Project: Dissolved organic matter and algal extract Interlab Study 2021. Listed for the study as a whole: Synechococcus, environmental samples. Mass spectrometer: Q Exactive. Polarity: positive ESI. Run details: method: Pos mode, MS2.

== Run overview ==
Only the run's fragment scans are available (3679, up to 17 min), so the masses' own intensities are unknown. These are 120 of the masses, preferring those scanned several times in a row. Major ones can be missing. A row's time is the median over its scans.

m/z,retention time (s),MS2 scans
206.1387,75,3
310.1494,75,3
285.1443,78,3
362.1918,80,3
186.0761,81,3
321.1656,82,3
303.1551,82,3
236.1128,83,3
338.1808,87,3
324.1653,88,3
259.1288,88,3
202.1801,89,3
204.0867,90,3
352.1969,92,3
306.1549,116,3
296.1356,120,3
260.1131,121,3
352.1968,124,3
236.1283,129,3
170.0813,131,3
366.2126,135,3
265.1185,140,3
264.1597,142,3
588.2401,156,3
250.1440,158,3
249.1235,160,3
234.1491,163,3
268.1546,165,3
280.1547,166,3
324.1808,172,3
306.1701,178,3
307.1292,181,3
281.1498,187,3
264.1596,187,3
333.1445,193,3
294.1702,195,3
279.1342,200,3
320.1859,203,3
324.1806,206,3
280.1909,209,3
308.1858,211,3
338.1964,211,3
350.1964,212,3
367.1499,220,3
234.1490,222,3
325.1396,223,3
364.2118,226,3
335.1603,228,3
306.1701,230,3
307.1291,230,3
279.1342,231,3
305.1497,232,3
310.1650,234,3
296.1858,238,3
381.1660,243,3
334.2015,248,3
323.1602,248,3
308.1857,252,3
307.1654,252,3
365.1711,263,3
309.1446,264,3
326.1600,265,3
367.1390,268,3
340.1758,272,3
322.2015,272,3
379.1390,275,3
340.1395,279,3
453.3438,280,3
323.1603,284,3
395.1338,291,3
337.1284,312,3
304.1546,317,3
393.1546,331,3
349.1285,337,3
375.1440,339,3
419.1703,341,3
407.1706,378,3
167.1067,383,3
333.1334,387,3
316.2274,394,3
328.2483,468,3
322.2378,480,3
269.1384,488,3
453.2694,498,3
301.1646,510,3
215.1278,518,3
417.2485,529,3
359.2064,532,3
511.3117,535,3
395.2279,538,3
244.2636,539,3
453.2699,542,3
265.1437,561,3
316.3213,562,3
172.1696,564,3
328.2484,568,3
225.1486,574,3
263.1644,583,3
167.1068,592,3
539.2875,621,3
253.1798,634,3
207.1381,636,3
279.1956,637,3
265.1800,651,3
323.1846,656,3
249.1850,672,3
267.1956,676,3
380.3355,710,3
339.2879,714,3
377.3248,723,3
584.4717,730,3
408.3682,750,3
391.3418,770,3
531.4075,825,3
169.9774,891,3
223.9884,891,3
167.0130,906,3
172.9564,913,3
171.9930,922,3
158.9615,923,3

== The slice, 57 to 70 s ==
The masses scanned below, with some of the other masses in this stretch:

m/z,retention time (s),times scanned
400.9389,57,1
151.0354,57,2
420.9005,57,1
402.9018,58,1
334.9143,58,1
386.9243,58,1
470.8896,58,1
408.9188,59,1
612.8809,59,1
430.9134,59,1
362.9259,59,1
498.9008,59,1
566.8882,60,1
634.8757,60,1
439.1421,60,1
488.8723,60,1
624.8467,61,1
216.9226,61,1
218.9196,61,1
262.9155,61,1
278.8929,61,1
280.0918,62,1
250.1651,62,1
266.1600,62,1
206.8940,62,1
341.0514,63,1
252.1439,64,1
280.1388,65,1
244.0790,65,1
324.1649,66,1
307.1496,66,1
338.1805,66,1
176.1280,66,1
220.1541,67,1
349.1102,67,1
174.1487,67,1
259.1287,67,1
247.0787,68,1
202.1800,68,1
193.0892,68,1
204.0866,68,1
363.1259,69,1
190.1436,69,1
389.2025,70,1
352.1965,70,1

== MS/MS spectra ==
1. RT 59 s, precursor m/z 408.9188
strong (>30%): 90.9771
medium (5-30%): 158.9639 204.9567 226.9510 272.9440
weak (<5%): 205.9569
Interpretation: Reads as inorganic or metal-containing ion. Confidence 0.80.

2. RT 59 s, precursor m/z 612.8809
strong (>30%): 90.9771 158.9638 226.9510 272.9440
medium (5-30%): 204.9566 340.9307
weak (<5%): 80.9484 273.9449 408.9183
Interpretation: Reads as inorganic or metal-containing ion. Confidence 0.80.

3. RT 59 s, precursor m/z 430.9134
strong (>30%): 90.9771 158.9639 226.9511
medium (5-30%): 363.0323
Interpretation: Reads as salt cluster ion. Confidence 0.84.

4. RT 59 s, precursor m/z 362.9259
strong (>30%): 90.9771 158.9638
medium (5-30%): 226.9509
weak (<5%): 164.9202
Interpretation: Reads as salt cluster ion. Confidence 0.94.

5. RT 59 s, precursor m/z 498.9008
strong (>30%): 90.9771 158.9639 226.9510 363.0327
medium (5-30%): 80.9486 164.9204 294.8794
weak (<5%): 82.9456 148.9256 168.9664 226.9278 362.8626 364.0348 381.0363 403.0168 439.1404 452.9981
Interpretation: Reads as salt cluster ion. Confidence 0.96.

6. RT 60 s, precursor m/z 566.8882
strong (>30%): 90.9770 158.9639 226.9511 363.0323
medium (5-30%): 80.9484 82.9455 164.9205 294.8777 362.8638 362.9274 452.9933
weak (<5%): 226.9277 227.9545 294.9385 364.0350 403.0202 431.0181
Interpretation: Reads as salt cluster ion. Confidence 0.80.

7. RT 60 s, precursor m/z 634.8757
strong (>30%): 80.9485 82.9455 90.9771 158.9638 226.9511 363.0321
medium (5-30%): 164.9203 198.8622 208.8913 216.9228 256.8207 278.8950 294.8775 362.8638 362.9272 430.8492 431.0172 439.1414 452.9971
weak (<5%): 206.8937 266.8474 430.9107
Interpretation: Reads as salt cluster ion. Confidence 0.80.

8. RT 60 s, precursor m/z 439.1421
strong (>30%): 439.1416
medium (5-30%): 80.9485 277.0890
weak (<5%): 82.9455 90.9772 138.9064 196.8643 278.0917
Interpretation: Ion C15H28NaO13+, likely [M+Na]+ of C15H28O13; structure open.

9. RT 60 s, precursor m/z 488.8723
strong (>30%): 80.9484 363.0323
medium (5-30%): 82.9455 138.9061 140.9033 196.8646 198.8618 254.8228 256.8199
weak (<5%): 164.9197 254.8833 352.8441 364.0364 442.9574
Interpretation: Reads as inorganic or metal-containing ion. Confidence 0.80.

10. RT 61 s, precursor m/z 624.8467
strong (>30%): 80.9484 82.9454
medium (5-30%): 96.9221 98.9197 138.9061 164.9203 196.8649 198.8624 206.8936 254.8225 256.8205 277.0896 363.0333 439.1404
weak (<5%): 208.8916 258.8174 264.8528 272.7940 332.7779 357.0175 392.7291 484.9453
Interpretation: Reads as inorganic or metal-containing ion. Confidence 0.80.

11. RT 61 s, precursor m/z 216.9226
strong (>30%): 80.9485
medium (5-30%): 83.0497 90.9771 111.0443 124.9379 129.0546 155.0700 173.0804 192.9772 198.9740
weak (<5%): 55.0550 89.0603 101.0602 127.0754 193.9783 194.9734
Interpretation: Probably not a sample metabolite as such: salt cluster ion, C2H2O4ClNa4+. Confidence 0.97.

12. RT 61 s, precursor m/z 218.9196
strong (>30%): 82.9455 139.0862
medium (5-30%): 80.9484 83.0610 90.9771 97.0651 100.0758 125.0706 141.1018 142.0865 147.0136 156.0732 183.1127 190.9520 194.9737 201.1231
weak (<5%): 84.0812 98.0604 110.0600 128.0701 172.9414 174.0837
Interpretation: No confident formula. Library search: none.

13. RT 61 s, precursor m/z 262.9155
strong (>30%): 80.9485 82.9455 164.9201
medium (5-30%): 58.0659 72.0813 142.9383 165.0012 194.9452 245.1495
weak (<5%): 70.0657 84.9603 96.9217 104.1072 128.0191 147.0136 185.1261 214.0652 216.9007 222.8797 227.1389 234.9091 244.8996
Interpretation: Fragments with one fitting formula: 58.0659 C3H8N+. No confident formula. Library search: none.

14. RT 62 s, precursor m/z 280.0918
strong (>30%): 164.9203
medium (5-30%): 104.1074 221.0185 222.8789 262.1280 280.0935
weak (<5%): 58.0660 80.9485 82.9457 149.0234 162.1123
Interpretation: Ion formula C8H20NNaO6P+; adduct and structure open. A better scan would help confirm this. Much of the strong signal is not assigned to this ion.

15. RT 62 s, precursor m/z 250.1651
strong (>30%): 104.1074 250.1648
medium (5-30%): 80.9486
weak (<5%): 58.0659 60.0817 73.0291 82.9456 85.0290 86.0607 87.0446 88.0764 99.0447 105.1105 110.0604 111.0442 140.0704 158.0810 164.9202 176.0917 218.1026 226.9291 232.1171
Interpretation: Tentative composition C11H24NO5+. Confidence 0.55.
Chance of each structure for C11H24NO5 [M]+:
13% CC1OC(OCC[N+](C)(C)C)C(O)C(O)C1O (in silico)
87% something else
Peaks:
250.1648 C11H24NO5+ precursor
176.0917 C7H14NO4+
110.0604 C6H8NO+
104.1074 C5H14NO+
87.0446 C4H7O2+
86.0607 C4H8NO+
60.0817 C3H10N+
58.0659 C3H8N+

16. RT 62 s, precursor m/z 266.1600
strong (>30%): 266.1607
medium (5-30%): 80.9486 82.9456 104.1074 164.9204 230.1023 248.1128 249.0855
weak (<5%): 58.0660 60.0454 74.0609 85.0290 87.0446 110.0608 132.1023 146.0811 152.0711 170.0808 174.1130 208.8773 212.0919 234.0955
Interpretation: Tentative composition C11H24NO6+. This spectrum alone may not be enough to confirm it.

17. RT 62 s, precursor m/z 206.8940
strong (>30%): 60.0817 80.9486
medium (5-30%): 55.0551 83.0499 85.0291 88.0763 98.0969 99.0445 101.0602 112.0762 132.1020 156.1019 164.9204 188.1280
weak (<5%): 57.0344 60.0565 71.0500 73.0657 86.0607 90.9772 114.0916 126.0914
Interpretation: Probably not a sample metabolite as such: salt cluster ion, CHO2Cl2Na4+. Confidence 0.92.

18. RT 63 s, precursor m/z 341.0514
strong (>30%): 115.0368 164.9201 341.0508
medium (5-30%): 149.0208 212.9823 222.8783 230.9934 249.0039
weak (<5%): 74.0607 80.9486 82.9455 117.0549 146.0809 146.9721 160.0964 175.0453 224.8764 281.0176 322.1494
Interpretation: [M+Na]+ of C9H18O10S; a weak lead is O=S(=O)(O)CC1OC(OCC(O)CO)C(O)C(O)C1O or something close to it. Confidence 0.67.
Peaks:
341.0508 C9H18NaO10S+ precursor
249.0039 C6H10NaO7S+
115.0368 C3H8NaO3+

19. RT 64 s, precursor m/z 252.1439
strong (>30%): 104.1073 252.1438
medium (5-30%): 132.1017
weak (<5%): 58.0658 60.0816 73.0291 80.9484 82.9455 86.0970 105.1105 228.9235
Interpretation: Ion C10H22NO6+, likely [M]+ of C10H22NO6; structure open. Confidence 0.78.
Chance of each structure for C10H22NO6 [M]+:
20% C[N+](C)(C)CCOC(=O)C(O)C(O)C(O)CO (in silico)
80% something else
Peaks:
252.1438 C10H22NO6+ precursor
132.1017 C6H14NO2+
104.1073 C5H14NO+

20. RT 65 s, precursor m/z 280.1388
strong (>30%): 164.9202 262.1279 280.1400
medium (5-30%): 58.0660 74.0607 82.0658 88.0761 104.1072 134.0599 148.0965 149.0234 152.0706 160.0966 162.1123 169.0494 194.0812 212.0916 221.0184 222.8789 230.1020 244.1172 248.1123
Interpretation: Tentative composition C11H22NO7+. A better scan would help confirm this.

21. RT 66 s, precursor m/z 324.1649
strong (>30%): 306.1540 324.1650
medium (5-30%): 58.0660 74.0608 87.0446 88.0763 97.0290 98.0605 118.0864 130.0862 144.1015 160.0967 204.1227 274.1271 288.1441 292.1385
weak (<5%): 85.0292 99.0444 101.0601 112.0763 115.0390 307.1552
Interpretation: Ion C13H26NO8+, likely [M+H]+ of C13H25NO8; structure open. Confidence 0.85.
Peaks:
324.1650 C13H26NO8+ precursor
288.1441 C13H22NO6+
160.0967 C7H14NO3+
144.1015 C7H14NO2+
130.0862 C6H12NO2+
118.0864 C5H12NO2+
115.0390 C5H7O3+
112.0763 C6H10NO+
101.0601 C5H9O2+
99.0444 C5H7O2+
98.0605 C5H8NO+
97.0290 C5H5O2+
88.0763 C4H10NO+
87.0446 C4H7O2+
85.0292 C4H5O2+
74.0608 C3H8NO+
58.0660 C3H8N+

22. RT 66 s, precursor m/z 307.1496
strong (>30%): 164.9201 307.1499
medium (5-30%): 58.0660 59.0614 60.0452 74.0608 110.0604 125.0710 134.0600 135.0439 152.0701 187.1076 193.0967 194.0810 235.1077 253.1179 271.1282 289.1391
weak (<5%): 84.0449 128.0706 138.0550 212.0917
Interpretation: Ion C12H23N2O7+, likely [M+H]+ of C12H22N2O7; structure open. Confidence 0.96.
Peaks:
307.1499 C12H23N2O7+ precursor
235.1077 C12H15N2O3+
212.0917 C10H14NO4+
194.0810 C10H12NO3+
187.1076 C8H15N2O3+
152.0701 C8H10NO2+
138.0550 C7H8NO2+
135.0439 C8H7O2+
134.0600 C8H8NO+
128.0706 C6H10NO2+
125.0710 C6H9N2O+
110.0604 C6H8NO+
84.0449 C4H6NO+
74.0608 C3H8NO+
60.0452 C2H6NO+
59.0614 C2H7N2+
58.0660 C3H8N+

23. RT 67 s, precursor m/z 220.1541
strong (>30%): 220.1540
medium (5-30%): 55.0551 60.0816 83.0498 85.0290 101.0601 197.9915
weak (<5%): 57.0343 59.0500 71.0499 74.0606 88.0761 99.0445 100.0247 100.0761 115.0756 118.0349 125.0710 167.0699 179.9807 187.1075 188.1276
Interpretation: Tentative composition C10H22NO4+. Confidence 0.89.
Peaks:
220.1540 C10H22NO4+ precursor
115.0756 C6H11O2+
101.0601 C5H9O2+
100.0761 C5H10NO+
99.0445 C5H7O2+
88.0761 C4H10NO+
85.0290 C4H5O2+
83.0498 C5H7O+
74.0606 C3H8NO+
71.0499 C4H7O+
60.0816 C3H10N+
59.0500 C3H7O+
57.0343 C3H5O+
55.0551 C4H7+

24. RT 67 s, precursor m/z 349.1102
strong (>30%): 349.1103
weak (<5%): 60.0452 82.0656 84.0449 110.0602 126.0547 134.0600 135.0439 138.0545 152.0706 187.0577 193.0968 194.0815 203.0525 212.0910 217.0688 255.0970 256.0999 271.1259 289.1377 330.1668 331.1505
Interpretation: Mass differences fit C5H8O4 to 217.0688, C6H10O4 to 203.0525, C6H10O5 to 187.0577. Fragments with one fitting formula: 110.0602 C6H8NO+, 84.0449 C4H6NO+, 82.0656 C5H8N+, 60.0452 C2H6NO+. No confident formula. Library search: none.

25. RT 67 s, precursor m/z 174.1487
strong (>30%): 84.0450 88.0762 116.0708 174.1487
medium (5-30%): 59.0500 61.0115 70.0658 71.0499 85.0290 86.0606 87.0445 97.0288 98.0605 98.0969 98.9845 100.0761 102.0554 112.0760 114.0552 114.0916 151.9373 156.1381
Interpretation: Ion formula C9H20NO2+; adduct and structure open. A better scan would help confirm this. Confidence 0.94.
Peaks:
174.1487 C9H20NO2+ precursor
156.1381 C9H18NO+
116.0708 C5H10NO2+
114.0916 C6H12NO+
112.0760 C6H10NO+
102.0554 C4H8NO2+
100.0761 C5H10NO+
98.0969 C6H12N+
88.0762 C4H10NO+
87.0445 C4H7O2+
86.0606 C4H8NO+
85.0290 C4H5O2+
84.0450 C4H6NO+
71.0499 C4H7O+
70.0658 C4H8N+
59.0500 C3H7O+

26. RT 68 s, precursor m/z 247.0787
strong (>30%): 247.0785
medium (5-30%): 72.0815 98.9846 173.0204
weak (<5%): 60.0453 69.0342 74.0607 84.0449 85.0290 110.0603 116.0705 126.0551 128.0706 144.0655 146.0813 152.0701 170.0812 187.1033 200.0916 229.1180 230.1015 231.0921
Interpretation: Fragments with one fitting formula: 144.0655 C6H10NO3+, 116.0705 C5H10NO2+, 110.0603 C6H8NO+, 85.0290 C4H5O2+, 84.0449 C4H6NO+, 69.0342 C4H5O+. No confident formula. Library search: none.

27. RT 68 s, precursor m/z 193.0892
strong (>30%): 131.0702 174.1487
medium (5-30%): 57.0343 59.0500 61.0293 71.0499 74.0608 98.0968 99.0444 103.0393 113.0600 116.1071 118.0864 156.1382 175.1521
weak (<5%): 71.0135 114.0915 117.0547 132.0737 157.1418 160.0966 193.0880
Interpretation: Ion C8H17O3S+, likely [M]+ of C8H17O3S; structure open. Confidence 0.86.
Peaks:
193.0880 C8H17O3S+ precursor
131.0702 C6H11O3+
113.0600 C6H9O2+
103.0393 C4H7O3+
99.0444 C5H7O2+
71.0499 C4H7O+
61.0293 C2H5O2+
59.0500 C3H7O+
57.0343 C3H5O+

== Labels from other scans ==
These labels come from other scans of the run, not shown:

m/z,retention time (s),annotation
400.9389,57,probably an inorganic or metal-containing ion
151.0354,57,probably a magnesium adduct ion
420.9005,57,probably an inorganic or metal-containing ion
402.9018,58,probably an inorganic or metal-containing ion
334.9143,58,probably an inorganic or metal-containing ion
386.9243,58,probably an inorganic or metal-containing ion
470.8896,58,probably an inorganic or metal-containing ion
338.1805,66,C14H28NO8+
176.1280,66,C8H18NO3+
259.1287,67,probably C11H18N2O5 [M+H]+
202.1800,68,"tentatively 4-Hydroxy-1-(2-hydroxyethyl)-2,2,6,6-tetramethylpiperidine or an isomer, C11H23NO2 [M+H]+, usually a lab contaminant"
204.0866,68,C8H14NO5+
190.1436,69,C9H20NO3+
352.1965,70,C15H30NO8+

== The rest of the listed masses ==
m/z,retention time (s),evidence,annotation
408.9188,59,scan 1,probably an inorganic or metal-containing ion
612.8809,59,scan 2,probably an inorganic or metal-containing ion
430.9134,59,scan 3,probably a salt cluster ion
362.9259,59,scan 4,probably a salt cluster ion
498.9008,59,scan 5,probably a salt cluster ion
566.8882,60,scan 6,probably a salt cluster ion
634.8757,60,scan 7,probably a salt cluster ion
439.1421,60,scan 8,probably C15H28O13 [M+Na]+
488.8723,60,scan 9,probably an inorganic or metal-containing ion
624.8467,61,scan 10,probably an inorganic or metal-containing ion
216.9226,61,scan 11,probably a salt cluster ion
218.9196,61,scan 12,unknown
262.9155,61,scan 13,unknown
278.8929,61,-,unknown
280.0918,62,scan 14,probably C8H20NNaO6P+ (the spectrum may be mixed)
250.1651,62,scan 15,tentatively C11H24NO5+
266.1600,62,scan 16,tentatively C11H24NO6+
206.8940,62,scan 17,probably a salt cluster ion
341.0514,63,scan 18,"tentatively O=S(=O)(O)CC1OC(OCC(O)CO)C(O)C(O)C1O or an isomer, C9H18O10S [M+Na]+"
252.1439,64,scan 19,probably C10H22NO6 [M]+
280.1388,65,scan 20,tentatively C11H22NO7+
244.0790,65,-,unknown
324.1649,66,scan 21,probably C13H25NO8 [M+H]+
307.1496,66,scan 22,probably C12H22N2O7 [M+H]+
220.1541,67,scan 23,tentatively C10H22NO4+
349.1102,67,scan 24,unknown
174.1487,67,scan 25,probably C9H20NO2+
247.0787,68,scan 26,unknown
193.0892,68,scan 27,probably C8H17O3S [M]+
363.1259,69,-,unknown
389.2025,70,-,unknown